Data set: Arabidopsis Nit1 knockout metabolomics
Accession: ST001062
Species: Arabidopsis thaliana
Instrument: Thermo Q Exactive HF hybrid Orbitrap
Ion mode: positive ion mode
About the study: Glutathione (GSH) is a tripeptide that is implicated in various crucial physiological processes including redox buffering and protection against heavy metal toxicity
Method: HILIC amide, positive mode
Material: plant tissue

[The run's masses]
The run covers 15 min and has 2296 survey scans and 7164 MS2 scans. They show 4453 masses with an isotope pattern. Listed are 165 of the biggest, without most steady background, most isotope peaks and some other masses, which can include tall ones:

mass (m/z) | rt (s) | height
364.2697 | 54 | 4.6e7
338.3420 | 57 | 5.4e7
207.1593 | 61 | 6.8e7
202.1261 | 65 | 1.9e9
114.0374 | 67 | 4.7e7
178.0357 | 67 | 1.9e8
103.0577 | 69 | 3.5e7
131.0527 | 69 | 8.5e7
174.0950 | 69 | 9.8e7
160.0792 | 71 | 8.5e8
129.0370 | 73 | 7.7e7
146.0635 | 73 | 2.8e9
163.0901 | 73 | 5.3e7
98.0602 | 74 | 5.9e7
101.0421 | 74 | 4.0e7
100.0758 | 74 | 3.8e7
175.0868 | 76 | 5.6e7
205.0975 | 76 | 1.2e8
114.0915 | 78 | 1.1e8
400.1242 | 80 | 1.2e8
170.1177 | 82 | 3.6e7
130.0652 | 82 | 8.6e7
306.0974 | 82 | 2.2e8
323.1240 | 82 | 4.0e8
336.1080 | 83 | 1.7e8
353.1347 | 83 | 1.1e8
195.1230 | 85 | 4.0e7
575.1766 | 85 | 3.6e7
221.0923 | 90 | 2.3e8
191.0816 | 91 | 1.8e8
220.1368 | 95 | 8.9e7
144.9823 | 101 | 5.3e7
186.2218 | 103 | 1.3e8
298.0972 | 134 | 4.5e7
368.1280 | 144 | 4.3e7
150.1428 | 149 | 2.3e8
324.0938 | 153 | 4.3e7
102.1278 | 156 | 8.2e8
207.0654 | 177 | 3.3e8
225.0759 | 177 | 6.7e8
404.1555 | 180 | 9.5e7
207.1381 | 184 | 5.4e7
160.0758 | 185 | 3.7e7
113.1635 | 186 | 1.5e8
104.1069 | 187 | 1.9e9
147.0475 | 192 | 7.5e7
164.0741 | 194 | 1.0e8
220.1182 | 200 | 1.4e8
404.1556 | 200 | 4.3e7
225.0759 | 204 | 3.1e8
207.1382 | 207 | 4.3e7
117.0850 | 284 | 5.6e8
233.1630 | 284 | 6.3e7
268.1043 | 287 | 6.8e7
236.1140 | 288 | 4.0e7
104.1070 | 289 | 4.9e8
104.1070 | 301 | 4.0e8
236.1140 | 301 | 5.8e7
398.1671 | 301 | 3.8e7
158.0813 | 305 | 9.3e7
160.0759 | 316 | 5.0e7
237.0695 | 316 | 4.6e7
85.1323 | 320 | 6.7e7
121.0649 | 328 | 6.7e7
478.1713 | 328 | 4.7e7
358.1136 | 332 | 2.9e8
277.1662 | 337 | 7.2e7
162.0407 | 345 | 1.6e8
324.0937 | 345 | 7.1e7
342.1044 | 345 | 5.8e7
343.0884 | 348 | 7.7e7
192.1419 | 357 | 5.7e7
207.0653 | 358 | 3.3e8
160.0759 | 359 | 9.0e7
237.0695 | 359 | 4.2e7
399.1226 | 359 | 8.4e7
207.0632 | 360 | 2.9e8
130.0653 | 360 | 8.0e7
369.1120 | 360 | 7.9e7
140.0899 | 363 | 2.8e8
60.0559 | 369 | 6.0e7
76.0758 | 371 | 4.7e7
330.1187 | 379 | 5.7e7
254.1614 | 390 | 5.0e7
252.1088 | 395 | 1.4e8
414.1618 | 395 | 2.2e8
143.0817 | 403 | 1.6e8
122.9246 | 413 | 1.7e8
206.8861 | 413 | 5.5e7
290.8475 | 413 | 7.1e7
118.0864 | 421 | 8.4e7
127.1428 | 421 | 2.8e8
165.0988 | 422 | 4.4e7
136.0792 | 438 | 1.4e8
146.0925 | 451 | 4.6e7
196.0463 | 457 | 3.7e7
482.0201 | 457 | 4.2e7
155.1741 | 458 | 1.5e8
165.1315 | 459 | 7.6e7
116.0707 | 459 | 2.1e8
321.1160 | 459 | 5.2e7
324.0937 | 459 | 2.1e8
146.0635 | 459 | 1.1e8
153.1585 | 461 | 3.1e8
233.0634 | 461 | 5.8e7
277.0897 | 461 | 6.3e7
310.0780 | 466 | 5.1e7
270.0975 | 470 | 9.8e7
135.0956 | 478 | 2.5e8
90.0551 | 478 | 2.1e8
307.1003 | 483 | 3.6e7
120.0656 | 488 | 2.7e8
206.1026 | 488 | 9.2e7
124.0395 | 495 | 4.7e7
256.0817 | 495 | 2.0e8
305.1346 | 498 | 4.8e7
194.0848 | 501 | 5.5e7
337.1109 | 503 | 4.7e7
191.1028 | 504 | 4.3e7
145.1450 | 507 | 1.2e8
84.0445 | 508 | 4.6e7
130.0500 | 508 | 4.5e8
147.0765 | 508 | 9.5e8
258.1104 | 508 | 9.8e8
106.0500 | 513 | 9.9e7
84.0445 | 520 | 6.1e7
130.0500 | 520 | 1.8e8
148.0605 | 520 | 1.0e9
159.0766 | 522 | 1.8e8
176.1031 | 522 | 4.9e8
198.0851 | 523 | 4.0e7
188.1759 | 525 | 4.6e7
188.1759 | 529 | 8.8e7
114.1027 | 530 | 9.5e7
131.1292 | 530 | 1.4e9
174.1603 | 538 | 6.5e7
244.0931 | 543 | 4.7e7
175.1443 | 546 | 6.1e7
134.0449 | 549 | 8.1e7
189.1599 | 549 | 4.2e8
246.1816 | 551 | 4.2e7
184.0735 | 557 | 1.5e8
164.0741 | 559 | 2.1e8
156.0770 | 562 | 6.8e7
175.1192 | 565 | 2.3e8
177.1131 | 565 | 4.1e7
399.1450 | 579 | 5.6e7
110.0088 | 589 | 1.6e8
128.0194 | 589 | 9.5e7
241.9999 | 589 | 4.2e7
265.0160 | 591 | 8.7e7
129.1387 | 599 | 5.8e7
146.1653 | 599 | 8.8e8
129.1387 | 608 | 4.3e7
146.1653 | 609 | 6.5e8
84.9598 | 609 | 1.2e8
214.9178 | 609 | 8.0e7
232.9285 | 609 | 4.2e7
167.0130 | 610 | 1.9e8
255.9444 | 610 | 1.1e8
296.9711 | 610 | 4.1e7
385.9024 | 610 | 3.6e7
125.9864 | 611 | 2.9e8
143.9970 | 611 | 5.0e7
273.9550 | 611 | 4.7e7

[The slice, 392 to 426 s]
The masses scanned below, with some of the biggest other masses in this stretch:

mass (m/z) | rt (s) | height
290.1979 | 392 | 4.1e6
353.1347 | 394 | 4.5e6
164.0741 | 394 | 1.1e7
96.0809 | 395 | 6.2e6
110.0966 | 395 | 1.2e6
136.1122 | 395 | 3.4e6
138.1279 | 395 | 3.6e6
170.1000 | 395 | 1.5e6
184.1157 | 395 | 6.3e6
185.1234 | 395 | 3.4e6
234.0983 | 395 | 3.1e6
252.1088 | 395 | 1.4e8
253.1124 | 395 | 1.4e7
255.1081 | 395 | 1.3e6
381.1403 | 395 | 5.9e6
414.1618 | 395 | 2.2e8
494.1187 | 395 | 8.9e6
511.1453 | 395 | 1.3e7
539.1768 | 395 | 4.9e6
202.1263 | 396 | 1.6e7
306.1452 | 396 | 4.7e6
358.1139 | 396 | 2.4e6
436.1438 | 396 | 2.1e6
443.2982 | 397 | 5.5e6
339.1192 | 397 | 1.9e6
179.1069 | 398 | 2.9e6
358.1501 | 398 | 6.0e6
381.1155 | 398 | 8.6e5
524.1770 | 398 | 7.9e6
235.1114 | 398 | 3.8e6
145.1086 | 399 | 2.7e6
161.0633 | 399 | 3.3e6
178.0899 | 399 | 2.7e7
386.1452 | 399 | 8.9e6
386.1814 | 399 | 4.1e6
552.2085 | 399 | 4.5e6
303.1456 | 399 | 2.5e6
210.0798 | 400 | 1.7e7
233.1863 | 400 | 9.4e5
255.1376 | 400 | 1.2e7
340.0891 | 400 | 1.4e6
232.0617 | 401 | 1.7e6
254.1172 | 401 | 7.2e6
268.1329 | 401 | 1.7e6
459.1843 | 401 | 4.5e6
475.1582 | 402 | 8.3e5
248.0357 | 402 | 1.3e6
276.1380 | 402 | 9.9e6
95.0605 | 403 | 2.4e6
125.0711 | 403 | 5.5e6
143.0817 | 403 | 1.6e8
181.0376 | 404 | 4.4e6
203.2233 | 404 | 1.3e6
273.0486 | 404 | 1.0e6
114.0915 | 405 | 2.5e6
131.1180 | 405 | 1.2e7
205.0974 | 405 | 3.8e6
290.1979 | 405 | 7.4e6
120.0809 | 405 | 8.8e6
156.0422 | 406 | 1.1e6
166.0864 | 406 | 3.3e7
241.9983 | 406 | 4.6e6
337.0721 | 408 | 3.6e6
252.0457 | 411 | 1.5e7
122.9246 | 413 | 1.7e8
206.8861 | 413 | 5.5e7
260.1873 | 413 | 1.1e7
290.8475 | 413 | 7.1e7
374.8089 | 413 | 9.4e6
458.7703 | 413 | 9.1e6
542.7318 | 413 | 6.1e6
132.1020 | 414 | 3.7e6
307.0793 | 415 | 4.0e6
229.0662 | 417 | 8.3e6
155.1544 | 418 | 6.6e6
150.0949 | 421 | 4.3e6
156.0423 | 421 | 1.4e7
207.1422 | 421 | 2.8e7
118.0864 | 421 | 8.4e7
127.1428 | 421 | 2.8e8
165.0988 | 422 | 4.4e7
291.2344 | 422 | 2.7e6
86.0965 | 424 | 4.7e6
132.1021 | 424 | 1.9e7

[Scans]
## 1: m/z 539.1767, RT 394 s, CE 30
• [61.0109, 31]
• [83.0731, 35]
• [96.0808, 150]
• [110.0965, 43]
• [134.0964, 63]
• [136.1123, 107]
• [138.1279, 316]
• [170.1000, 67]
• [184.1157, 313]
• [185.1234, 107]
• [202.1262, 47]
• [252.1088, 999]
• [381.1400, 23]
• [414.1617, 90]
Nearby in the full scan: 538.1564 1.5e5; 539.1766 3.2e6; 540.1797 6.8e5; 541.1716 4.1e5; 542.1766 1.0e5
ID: Best ion formula, uncertain: C18H39N2O10S3+.
Possible structures for C18H35NO10S3 [M+NH4]+ (probability): Glucocamelinin, C[S+]([O-])CCCCCCCCCCC(=NOS(=O)(=O)O)SC1OC(CO)C(O)C(O)C1O, p=0.43; other, p=0.57
Assigned peaks: m/z 96.0808 C6H10N+; m/z 110.0965 C7H12N+; m/z 134.0964 C9H12N+; m/z 136.1123 C9H14N+; m/z 138.1279 C9H16N+; m/z 170.1000 C9H16NS+; m/z 184.1157 C10H18NS+; m/z 202.1262 C10H20NOS+; m/z 414.1617 C16H32NO7S2+

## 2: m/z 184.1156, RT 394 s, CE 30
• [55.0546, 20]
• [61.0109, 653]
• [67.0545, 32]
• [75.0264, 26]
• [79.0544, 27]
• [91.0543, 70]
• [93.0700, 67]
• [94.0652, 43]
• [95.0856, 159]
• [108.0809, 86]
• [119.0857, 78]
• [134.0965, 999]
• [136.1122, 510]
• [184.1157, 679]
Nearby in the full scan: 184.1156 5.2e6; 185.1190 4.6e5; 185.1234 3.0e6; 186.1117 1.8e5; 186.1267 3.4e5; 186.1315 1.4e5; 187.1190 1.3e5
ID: Elutes with scan 1, whose fragments include this mass, so it may be a piece formed before the scan. Going by this scan only: Composition C10H18NS+; not identified further.
Assigned peaks: m/z 61.0109 C2H5S+; m/z 91.0543 C7H7+; m/z 93.0700 C7H9+ loss of C3H9NS; m/z 94.0652 C6H8N+ loss of C4H10S; m/z 95.0856 C7H11+ loss of C3H7NS; m/z 108.0809 C7H10N+ loss of C3H8S; m/z 119.0857 C9H11+; m/z 134.0965 C9H12N+; m/z 136.1122 C9H14N+ loss of CH4S; m/z 184.1157 precursor

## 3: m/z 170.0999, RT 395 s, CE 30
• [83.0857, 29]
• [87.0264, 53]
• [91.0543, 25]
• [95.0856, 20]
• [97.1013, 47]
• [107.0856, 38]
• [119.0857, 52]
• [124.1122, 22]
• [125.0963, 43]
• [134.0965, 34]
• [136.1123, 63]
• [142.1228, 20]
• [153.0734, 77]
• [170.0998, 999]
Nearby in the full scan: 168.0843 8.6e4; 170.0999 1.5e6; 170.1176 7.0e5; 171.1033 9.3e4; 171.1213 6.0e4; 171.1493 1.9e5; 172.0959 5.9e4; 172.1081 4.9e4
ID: Composition C9H16NS+; not identified further. May be an in-source fragment.
Assigned peaks: m/z 83.0857 C6H11+ loss of C3H5NS; m/z 87.0264 C4H7S+ loss of C5H9N; m/z 91.0543 C7H7+; m/z 95.0856 C7H11+ loss of C2H5NS; m/z 97.1013 C7H13+ loss of C2H3NS; m/z 107.0856 C8H11+ loss of CH5NS; m/z 119.0857 C9H11+; m/z 124.1122 C8H14N+ loss of CH2S; m/z 134.0965 C9H12N+; m/z 136.1123 C9H14N+ loss of H2S; m/z 153.0734 C9H13S+ loss of NH3; m/z 170.0998 precursor

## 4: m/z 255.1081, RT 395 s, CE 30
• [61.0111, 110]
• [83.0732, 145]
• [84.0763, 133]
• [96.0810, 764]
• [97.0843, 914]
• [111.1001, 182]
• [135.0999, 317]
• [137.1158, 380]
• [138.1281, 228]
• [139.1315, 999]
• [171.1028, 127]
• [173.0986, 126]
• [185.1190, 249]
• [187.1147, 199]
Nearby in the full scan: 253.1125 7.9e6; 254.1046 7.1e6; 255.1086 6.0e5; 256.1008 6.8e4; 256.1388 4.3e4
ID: Fragments with one fitting formula: 96.0810 C6H10N+.

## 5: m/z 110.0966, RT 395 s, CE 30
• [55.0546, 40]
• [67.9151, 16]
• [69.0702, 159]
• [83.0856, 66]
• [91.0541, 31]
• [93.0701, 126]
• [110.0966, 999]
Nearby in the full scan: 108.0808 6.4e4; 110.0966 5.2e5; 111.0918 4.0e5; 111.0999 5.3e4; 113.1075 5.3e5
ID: Composition C7H12N+; not identified further. Likely class: Organonitrogen compounds.
Assigned peaks: m/z 55.0546 C4H7+ loss of C3H5N; m/z 69.0702 C5H9+ loss of C2H3N; m/z 83.0856 C6H11+ loss of HCN; m/z 93.0701 C7H9+ loss of NH3; m/z 110.0966 precursor

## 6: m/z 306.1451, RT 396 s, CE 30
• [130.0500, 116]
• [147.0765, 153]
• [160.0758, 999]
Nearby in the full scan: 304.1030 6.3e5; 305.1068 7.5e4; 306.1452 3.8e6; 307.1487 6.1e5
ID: C15H20N3O4+; most likely C15H19N3O4 as [M+H]+. No structure assigned. Likely class: Carboxylic acids and derivatives.
Possible structures for C15H19N3O4 [M+H]+ (probability): NC(=O)CCC(NCCc1c[nH]c2ccc(O)cc12)C(=O)O, p=0.10; NC(CCC(=O)NCCc1c[nH]c2ccc(O)cc12)C(=O)O, p=0.07; other, p=0.83
Assigned peaks: m/z 130.0500 C5H8NO3+; m/z 147.0765 C5H11N2O3+; m/z 160.0758 C10H10NO+

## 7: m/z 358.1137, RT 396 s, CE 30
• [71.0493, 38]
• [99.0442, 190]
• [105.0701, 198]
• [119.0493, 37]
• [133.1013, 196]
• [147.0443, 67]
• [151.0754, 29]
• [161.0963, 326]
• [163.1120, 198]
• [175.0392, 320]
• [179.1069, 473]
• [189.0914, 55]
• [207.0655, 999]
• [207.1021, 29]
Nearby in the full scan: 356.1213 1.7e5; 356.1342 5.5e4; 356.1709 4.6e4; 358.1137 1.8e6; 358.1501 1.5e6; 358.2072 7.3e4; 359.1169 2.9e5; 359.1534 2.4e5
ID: Tentatively Sinapoyl malate, COc1cc(C=CC(=O)OC(CC(=O)O)C(=O)O)cc(OC)c1O (C15H16O9, [M+NH4]+). Another ion of the same compound would help confirm this.
Assigned peaks: m/z 99.0442 C5H7O2+; m/z 105.0701 C8H9+; m/z 133.1013 C10H13+; m/z 147.0443 C9H7O2+; m/z 161.0963 C11H13O+; m/z 163.1120 C11H15O+; m/z 175.0392 C10H7O3+; m/z 179.1069 C11H15O2+; m/z 189.0914 C12H13O2+; m/z 207.0655 C11H11O4+

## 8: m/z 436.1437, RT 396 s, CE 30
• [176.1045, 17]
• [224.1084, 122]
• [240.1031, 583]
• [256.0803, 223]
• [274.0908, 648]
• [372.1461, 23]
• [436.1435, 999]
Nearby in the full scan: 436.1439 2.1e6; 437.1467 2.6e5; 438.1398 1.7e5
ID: C16H31NNaO7S2+; most likely C16H31NO7S2 as [M+Na]+. No structure assigned. Another ion of the same compound would help confirm this.
Assigned peaks: m/z 224.1084 C10H19NNaOS+; m/z 240.1031 C10H19NNaO2S+; m/z 256.0803 C10H19NNaOS2+; m/z 274.0908 C10H21NNaO2S2+; m/z 436.1435 precursor

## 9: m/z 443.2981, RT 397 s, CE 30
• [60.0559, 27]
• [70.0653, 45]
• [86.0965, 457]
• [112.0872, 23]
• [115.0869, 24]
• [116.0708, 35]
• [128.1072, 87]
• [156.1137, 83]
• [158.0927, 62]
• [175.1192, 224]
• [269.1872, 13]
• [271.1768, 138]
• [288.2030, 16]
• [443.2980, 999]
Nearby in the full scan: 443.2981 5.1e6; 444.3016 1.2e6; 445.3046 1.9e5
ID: C20H39N6O5+; most likely C20H38N6O5 as [M+H]+. No structure assigned.
Assigned peaks: m/z 70.0653 C4H8N+; m/z 86.0965 C5H12N+; m/z 112.0872 C5H10N3+; m/z 115.0869 C5H11N2O+; m/z 116.0708 C5H10NO2+; m/z 128.1072 C7H14NO+; m/z 156.1137 C7H14N3O+; m/z 158.0927 C6H12N3O2+; m/z 175.1192 C6H15N4O2+; m/z 271.1768 C12H23N4O3+; m/z 443.2980 precursor

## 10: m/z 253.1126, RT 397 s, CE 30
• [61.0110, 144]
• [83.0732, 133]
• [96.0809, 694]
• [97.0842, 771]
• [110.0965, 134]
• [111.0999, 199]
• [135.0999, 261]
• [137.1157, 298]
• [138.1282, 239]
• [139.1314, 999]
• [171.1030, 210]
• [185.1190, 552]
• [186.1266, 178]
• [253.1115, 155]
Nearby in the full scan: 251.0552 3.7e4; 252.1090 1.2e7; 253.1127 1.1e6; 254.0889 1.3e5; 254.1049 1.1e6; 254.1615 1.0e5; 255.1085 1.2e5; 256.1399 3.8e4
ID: Fragments with one fitting formula: 138.1282 C9H16N+, 110.0965 C7H12N+, 96.0809 C6H10N+.

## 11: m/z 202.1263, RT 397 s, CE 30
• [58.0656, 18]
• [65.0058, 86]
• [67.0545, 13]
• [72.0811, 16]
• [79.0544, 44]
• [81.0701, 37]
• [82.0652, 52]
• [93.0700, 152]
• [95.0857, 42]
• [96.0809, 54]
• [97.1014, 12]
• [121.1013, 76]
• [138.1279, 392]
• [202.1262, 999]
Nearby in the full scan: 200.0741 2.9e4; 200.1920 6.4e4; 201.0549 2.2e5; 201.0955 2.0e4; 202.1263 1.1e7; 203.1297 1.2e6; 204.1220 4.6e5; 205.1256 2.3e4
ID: [M+H]+, C10H19NOS, CS(=O)CCCCCCCCC#N, 9-methanesulfinylnonanenitrile [level 2]. Class: Organosulfur compounds > Sulfoxides.
Assigned peaks: m/z 79.0544 C6H7+; m/z 81.0701 C6H9+; m/z 82.0652 C5H8N+ (*CCCCC#N); m/z 93.0700 C7H9+; m/z 95.0857 C7H11+; m/z 96.0809 C6H10N+ (*CCCCCC#N); m/z 121.1013 C9H13+; m/z 138.1279 C9H16N+ (*CCCCCCCCC#N); m/z 202.1262 precursor

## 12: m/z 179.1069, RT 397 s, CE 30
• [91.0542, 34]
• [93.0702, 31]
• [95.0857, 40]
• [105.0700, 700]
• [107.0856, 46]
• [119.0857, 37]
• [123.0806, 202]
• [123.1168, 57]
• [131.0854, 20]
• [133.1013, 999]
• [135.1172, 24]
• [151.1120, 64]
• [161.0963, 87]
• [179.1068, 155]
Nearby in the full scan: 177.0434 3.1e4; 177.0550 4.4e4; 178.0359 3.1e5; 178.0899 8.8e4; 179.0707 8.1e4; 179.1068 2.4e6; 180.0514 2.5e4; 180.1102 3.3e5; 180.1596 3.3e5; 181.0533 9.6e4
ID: Composition C11H15O2+; not identified further.
Assigned peaks: m/z 95.0857 C7H11+ loss of C4H4O2; m/z 105.0700 C8H9+ loss of C3H6O2; m/z 107.0856 C8H11+ loss of C3H4O2; m/z 123.0806 C8H11O+ loss of C3H4O; m/z 123.1168 C9H15+ loss of C2O2; m/z 133.1013 C10H13+ loss of CH2O2; m/z 151.1120 C10H15O+ loss of CO; m/z 161.0963 C11H13O+ loss of H2O; m/z 179.1068 precursor

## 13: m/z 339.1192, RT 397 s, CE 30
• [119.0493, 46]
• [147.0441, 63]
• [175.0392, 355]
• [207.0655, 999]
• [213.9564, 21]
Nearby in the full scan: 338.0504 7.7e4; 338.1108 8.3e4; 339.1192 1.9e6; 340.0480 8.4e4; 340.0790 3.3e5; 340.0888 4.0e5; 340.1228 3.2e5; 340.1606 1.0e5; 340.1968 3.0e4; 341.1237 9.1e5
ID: C15H19N2O7+; most likely C15H18N2O7 as [M+H]+. No structure assigned.
Possible structures for C15H18N2O7 [M+H]+ (probability): COc1cc(C=CC(=O)NC(CC(N)=O)C(=O)O)cc(OC)c1O (in silico), p=0.17; other, p=0.83
Assigned peaks: m/z 119.0493 C8H7O+; m/z 147.0441 C9H7O2+; m/z 175.0392 C10H7O3+; m/z 207.0655 C11H11O4+

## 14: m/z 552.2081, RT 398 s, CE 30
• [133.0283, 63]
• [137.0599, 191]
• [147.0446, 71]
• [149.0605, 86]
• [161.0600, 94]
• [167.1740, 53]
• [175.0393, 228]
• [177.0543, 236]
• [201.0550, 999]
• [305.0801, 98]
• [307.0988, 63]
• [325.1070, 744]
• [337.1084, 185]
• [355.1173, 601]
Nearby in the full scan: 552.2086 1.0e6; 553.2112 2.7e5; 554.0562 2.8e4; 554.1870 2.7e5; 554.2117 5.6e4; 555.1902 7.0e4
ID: C26H34NO12+; most likely C26H30O12 as [M+NH4]+. No structure assigned.
Assigned peaks: m/z 133.0283 C8H5O2+; m/z 137.0599 C8H9O2+; m/z 147.0446 C9H7O2+; m/z 149.0605 C9H9O2+; m/z 161.0600 C10H9O2+; m/z 175.0393 C10H7O3+; m/z 177.0543 C10H9O3+; m/z 201.0550 C12H9O3+; m/z 325.1070 C19H17O5+; m/z 355.1173 C20H19O6+

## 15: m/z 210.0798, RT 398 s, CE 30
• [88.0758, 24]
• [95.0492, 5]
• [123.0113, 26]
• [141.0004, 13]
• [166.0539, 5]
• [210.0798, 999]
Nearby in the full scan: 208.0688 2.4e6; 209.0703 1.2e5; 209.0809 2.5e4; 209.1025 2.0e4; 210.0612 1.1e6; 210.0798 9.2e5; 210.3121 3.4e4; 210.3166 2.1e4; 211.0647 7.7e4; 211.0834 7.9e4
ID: [M+H]+ of C7H15NO4S: 3[N-Morpholino]propane sulfonic acid, O=S(=O)(O)CCCN1CCOCC1. Likely class: Oxazinanes.
Possible structures for C7H15NO4S [M+H]+ (probability): 3[N-Morpholino]propane sulfonic acid, O=S(=O)(O)CCCN1CCOCC1, p=0.94; other, p=0.06
Assigned peaks: m/z 88.0758 C4H10NO+ (*N1CCOCC1); m/z 95.0492 C6H7O+; m/z 123.0113 C3H7O3S+ loss of C4H9NO; m/z 166.0539 C5H12NO3S+ loss of C2H4O; m/z 210.0798 precursor

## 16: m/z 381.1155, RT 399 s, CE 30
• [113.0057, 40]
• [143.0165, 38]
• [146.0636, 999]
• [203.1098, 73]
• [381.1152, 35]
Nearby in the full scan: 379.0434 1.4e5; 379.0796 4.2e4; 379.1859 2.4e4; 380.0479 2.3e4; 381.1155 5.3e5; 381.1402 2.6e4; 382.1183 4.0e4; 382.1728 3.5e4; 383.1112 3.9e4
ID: Tentative formulas, best first: C14H25N2O6S2+, score 0.84. If right, neutral C14H24N2O6S2, [M+H]+. Assuming C14H25N2O6S2+: peaks explained: 203.1098 C10H19O2S+, 146.0636 C6H12NOS+, 113.0057 C5H5OS+.

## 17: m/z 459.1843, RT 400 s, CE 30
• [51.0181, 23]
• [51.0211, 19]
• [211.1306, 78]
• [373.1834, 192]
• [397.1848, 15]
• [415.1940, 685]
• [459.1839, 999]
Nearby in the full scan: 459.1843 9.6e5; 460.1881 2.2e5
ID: C19H32NaO11+; most likely C19H32O11 as [M+Na]+. No structure assigned.
Assigned peaks: m/z 211.1306 C10H20NaO3+; m/z 373.1834 C16H30NaO8+ loss of C3H2O3; m/z 415.1940 C18H32NaO9+ loss of CO2; m/z 459.1839 precursor

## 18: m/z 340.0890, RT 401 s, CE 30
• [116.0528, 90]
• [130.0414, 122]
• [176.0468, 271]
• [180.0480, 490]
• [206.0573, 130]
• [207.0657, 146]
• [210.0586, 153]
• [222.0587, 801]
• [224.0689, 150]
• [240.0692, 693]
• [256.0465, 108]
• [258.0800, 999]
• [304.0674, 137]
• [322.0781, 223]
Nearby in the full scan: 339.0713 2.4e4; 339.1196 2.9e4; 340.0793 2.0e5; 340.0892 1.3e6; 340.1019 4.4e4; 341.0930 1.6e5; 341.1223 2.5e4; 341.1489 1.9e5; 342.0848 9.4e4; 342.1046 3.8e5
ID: Precursor loses H2O to 322.0781, 2 H2O to 304.0674. Tentative formulas, best first: C12H22NO6S2+, score 0.28.

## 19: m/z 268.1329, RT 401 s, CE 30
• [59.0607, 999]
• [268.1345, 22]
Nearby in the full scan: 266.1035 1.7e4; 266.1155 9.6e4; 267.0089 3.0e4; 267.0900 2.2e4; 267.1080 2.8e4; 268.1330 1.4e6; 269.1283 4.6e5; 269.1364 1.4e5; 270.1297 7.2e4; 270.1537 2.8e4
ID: Best ion formula, uncertain: C9H22N3O4S+. Another ion of the same compound would help confirm this.
Assigned peaks: m/z 59.0607 C2H7N2+; m/z 268.1345 precursor

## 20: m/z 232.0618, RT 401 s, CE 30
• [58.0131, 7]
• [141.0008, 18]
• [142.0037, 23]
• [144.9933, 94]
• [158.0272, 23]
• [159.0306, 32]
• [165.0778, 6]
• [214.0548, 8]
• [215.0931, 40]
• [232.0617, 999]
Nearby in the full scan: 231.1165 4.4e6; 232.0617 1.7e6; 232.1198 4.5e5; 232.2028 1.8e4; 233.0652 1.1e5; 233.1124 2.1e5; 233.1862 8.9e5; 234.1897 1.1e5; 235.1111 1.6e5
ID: Comes out with scan 15, and together they fit one molecule, C7H15NO4S, as [M+H]+ there and [M+Na]+ here. [M+Na]+ of C7H15NO4S, probably 3[N-Morpholino]propane sulfonic acid, O=S(=O)(O)CCCN1CCOCC1. Another ion of the same compound would help confirm this.
Assigned peaks: m/z 141.0008 C6H5O2S+; m/z 144.9933 C3H6NaO3S+ loss of C4H9NO; m/z 158.0272 C6H8NO2S+; m/z 232.0617 precursor

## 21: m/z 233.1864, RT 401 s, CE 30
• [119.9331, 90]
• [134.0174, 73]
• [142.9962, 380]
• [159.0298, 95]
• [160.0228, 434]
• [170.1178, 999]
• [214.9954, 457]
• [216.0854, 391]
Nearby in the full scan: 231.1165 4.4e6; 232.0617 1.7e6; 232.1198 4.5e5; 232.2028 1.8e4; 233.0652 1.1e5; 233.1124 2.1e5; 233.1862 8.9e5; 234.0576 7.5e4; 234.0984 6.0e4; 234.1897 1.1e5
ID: Best ion formula, uncertain: C11H25N2O3+.

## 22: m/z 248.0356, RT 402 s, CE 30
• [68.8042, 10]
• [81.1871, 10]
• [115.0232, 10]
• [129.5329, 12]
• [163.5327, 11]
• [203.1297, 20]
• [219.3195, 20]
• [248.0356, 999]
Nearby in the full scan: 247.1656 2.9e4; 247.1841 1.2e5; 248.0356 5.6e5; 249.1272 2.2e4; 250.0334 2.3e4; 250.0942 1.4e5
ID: Composition C7H15KNO4S+; not identified further. Another ion of the same compound would help confirm this.

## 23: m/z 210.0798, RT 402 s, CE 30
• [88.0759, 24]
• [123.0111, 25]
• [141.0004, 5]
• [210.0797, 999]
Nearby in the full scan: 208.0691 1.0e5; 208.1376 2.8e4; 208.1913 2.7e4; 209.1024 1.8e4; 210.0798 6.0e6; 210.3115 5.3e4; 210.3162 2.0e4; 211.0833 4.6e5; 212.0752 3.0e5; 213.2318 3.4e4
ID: [M+H]+ of C7H15NO4S, probably 3[N-Morpholino]propane sulfonic acid, O=S(=O)(O)CCCN1CCOCC1.
Possible structures for C7H15NO4S [M+H]+ (probability): 3[N-Morpholino]propane sulfonic acid, O=S(=O)(O)CCCN1CCOCC1, p=0.84; other, p=0.16
Assigned peaks: m/z 88.0759 C4H10NO+ (*N1CCOCC1); m/z 123.0111 C3H7O3S+ loss of C4H9NO; m/z 210.0797 precursor

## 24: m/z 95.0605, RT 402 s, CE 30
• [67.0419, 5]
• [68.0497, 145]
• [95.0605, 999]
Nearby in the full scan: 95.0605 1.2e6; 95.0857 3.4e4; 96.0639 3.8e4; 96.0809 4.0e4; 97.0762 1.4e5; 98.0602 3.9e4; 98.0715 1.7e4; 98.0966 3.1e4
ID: C5H7N2+; most likely C5H6N2 as [M+H]+. No structure assigned. This scan alone may not settle the call.
Possible structures for C5H6N2 [M+H]+ (probability): 1-Vinylimidazole, C=Cn1ccnc1, p=0.26; 3-Pyridinamine, Nc1cccnc1, p=0.04; other, p=0.70
Assigned peaks: m/z 68.0497 C4H6N+ loss of HCN; m/z 95.0605 precursor

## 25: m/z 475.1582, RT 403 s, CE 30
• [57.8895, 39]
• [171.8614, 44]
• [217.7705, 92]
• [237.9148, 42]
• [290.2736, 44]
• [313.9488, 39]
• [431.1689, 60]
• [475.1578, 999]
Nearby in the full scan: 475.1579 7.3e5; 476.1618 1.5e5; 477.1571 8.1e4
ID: Appears at about the same time as scan 17, and together they fit one molecule, C19H32O11, as [M+Na]+ there and [M+K]+ here. Going by this scan only: Composition C22H28NaO10+; not identified further. This scan alone may not settle the call.

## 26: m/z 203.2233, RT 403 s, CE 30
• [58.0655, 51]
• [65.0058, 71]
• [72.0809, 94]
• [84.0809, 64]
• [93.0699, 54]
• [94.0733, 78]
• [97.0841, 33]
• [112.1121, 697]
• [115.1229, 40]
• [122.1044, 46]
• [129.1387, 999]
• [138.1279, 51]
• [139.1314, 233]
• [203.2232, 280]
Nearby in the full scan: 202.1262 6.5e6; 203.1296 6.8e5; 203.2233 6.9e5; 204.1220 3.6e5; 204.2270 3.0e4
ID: C10H27N4+; most likely C10H26N4 as [M+H]+. No structure assigned. Likely class: Organonitrogen compounds. The spectrum may be mixed.
Assigned peaks: m/z 58.0655 C3H8N+; m/z 72.0809 C4H10N+; m/z 84.0809 C5H10N+; m/z 93.0699 C7H9+; m/z 115.1229 C6H15N2+ loss of C4H12N2; m/z 129.1387 C7H17N2+ loss of C3H10N2; m/z 203.2232 precursor

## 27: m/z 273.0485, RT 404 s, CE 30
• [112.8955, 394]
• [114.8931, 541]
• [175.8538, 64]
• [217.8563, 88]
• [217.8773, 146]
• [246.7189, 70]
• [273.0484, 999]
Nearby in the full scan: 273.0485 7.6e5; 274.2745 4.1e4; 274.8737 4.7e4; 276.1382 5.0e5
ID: Reads as inorganic or metal-containing ion.

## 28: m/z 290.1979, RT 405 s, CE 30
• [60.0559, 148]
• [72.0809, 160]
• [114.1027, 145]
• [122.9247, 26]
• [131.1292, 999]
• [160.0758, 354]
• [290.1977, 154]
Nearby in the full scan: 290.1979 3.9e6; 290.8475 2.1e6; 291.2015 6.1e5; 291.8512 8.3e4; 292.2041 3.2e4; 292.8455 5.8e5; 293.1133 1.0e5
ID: Tentative formulas, best first: C15H24N5O+, score 0.87. If right, neutral C15H23N5O, [M+H]+. Assuming C15H24N5O+: peaks explained: 160.0758 C10H10NO+, 131.1292 C5H15N4+, 114.1027 C5H12N3+, 72.0809 C4H10N+.

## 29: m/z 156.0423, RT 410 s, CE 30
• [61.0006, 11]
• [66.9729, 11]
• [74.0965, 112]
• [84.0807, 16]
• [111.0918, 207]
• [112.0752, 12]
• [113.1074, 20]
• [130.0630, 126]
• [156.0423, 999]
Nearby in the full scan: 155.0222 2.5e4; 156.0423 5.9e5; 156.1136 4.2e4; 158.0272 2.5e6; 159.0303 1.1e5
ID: No confident match or formula.

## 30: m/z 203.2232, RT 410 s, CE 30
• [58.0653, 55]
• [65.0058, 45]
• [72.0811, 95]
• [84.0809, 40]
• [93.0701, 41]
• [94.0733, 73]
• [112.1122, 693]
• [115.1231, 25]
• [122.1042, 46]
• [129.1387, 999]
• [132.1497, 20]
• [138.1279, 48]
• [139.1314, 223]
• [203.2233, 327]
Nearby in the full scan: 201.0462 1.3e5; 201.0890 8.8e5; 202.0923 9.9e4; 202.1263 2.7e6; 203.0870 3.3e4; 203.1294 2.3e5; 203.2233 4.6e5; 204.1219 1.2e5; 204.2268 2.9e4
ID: C10H27N4+; most likely C10H26N4 as [M+H]+. No structure assigned. Likely class: Organonitrogen compounds.
Assigned peaks: m/z 58.0653 C3H8N+; m/z 72.0811 C4H10N+; m/z 84.0809 C5H10N+; m/z 93.0701 C7H9+; m/z 129.1387 C7H17N2+ loss of C3H10N2; m/z 203.2233 precursor

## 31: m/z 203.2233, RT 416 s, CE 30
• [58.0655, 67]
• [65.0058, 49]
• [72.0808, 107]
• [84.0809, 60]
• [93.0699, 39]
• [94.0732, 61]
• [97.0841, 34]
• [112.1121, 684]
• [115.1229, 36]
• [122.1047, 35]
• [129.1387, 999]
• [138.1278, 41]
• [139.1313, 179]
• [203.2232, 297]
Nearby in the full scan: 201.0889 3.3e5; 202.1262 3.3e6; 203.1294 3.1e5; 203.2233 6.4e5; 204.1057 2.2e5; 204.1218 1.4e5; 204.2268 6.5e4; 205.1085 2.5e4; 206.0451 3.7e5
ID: C10H27N4+; most likely C10H26N4 as [M+H]+. No structure assigned. Likely class: Organonitrogen compounds.
Assigned peaks: m/z 58.0655 C3H8N+; m/z 72.0808 C4H10N+; m/z 84.0809 C5H10N+; m/z 129.1387 C7H17N2+ loss of C3H10N2; m/z 203.2232 precursor

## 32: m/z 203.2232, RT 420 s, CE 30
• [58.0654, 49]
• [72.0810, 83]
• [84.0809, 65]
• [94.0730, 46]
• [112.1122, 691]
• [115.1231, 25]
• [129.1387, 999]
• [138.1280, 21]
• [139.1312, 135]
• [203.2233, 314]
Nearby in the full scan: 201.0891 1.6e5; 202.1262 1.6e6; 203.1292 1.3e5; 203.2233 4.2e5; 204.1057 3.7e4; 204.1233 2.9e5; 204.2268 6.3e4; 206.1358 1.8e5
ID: C10H27N4+; most likely C10H26N4 as [M+H]+. No structure assigned. Likely class: Organonitrogen compounds.
Assigned peaks: m/z 58.0654 C3H8N+; m/z 72.0810 C4H10N+; m/z 84.0809 C5H10N+; m/z 129.1387 C7H17N2+ loss of C3H10N2; m/z 203.2233 precursor

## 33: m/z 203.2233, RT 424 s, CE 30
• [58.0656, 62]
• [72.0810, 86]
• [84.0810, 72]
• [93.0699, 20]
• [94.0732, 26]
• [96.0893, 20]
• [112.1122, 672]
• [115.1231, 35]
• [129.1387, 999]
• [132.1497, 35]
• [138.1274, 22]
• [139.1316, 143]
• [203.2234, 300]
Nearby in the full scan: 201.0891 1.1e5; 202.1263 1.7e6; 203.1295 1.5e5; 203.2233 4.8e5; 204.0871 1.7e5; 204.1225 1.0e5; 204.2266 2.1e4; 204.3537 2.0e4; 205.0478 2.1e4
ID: C10H27N4+; most likely C10H26N4 as [M+H]+. No structure assigned. Likely class: Organonitrogen compounds.
Assigned peaks: m/z 58.0656 C3H8N+; m/z 72.0810 C4H10N+; m/z 84.0810 C5H10N+; m/z 129.1387 C7H17N2+ loss of C3H10N2; m/z 203.2234 precursor

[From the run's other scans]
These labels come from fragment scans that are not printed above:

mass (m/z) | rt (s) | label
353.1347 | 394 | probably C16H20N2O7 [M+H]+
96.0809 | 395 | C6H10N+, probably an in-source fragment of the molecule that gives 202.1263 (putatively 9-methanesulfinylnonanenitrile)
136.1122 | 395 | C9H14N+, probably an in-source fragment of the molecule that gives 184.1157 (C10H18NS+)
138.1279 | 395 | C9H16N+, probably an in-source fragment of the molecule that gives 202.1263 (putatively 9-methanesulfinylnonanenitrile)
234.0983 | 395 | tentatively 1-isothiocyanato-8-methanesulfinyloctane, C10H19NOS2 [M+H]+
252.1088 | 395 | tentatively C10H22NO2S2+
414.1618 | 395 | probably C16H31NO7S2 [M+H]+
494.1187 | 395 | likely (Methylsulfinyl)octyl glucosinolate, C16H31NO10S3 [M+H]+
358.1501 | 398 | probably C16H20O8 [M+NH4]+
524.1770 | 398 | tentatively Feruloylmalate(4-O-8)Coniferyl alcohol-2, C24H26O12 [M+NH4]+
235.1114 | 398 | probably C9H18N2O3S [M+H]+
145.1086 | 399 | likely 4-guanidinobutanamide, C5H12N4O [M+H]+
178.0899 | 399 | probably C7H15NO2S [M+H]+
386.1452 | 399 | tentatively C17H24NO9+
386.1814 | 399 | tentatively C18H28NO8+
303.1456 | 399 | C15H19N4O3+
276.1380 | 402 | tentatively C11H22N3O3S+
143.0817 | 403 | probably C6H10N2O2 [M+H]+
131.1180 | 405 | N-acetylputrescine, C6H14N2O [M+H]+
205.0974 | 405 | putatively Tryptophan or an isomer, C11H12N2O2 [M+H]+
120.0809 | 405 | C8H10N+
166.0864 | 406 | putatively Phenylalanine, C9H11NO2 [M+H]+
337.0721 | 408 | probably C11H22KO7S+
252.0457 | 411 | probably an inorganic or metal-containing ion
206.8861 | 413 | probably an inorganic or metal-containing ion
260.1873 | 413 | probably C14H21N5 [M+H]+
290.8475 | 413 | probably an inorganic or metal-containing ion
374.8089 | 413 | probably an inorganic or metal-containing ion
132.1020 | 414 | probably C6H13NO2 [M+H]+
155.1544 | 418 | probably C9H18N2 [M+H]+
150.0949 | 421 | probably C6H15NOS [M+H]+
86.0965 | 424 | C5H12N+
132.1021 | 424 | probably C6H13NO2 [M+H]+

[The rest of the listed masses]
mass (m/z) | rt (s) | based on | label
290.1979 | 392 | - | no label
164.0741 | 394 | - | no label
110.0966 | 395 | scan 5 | C7H12N+
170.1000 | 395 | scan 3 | C9H16NS+
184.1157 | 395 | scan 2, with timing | C10H18NS+, probably an in-source fragment of the molecule that gives 539.1768 (tentatively C18H39N2O10S3+)
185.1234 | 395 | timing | probably an in-source fragment of the molecule that gives 539.1768 (tentatively C18H39N2O10S3+)
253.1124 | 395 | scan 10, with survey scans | probably an isotope peak of 252.1088
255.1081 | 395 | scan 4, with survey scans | probably an isotope peak of 252.1088
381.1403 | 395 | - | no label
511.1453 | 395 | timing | probably [M+NH4]+ of the molecule that gives 494.1187 (likely (Methylsulfinyl)octyl glucosinolate)
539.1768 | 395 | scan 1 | tentatively C18H39N2O10S3+
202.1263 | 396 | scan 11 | putatively 9-methanesulfinylnonanenitrile, C10H19NOS [M+H]+
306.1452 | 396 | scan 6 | probably C15H19N3O4 [M+H]+
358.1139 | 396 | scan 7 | tentatively Sinapoyl malate, C15H16O9 [M+NH4]+
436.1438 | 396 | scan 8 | probably C16H31NO7S2 [M+Na]+
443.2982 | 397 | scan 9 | probably C20H38N6O5 [M+H]+
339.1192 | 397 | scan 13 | probably C15H18N2O7 [M+H]+
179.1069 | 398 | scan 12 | C11H15O2+
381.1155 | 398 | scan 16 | no label
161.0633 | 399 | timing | probably [M+H-NH3]+ of the molecule that gives 178.0899 (C7H15NO2S)
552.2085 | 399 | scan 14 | probably C26H30O12 [M+NH4]+
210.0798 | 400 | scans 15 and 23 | 3[N-Morpholino]propane sulfonic acid, C7H15NO4S [M+H]+, usually a lab contaminant
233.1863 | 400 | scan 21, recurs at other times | tentatively C11H25N2O3+ (perhaps background, or a peak's tail)
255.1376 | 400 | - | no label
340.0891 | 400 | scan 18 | no label
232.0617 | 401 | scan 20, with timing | probably [M+Na]+ of the molecule that gives 210.0798 (3[N-Morpholino]propane sulfonic acid), usually a lab contaminant
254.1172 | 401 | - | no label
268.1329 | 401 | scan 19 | tentatively C9H22N3O4S+
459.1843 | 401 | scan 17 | probably C19H32O11 [M+Na]+
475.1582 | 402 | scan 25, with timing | probably C22H28NaO10+, though it may just be [M+K]+ of the molecule that gives 459.1843 (C19H32O11)
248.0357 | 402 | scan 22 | probably C7H15KNO4S+
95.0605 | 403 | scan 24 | probably C5H6N2 [M+H]+
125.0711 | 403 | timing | probably [M+H-H2O]+ of the molecule that gives 143.0817 (C6H10N2O2)
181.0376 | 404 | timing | probably [M+K]+ of the molecule that gives 143.0817 (C6H10N2O2)
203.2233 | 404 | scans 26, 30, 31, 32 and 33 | probably C10H26N4 [M+H]+ (the spectrum may be mixed)
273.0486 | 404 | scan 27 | probably an inorganic or metal-containing ion
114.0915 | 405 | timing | probably [M+H-NH3]+ of the molecule that gives 131.1180 (N-acetylputrescine)
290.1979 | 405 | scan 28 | no label
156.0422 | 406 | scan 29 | no label
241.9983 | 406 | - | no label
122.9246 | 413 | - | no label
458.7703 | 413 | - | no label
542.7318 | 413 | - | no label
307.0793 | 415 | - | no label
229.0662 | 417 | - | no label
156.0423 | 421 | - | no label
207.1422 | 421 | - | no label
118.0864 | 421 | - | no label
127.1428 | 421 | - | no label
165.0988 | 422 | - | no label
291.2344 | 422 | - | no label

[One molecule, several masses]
- At 395 s, 2 masses probably come from one molecule, likely (Methylsulfinyl)octyl glucosinolate (C16H31NO10S3): 494.1187 [M+H]+ and 511.1453 [M+NH4]+.
- At 396 s, 3 masses probably come from one molecule, putatively 9-methanesulfinylnonanenitrile (C10H19NOS): 202.1263 [M+H]+, 96.0809 fragment and 138.1279 fragment.
- At 399 s, 2 masses probably come from one molecule, C7H15NO2S: 178.0899 [M+H]+ and 161.0633 [M+H-NH3]+.
- At 400 s, 2 masses probably come from one molecule, 3[N-Morpholino]propane sulfonic acid (C7H15NO4S), usually a lab contaminant: 210.0798 [M+H]+ and 232.0617 [M+Na]+.
- At 403 s, 3 masses probably come from one molecule, C6H10N2O2: 143.0817 [M+H]+, 181.0376 [M+K]+ and 125.0711 [M+H-H2O]+.
- At 405 s, 2 masses probably come from one molecule, N-acetylputrescine (C6H14N2O): 131.1180 [M+H]+ and 114.0915 [M+H-NH3]+.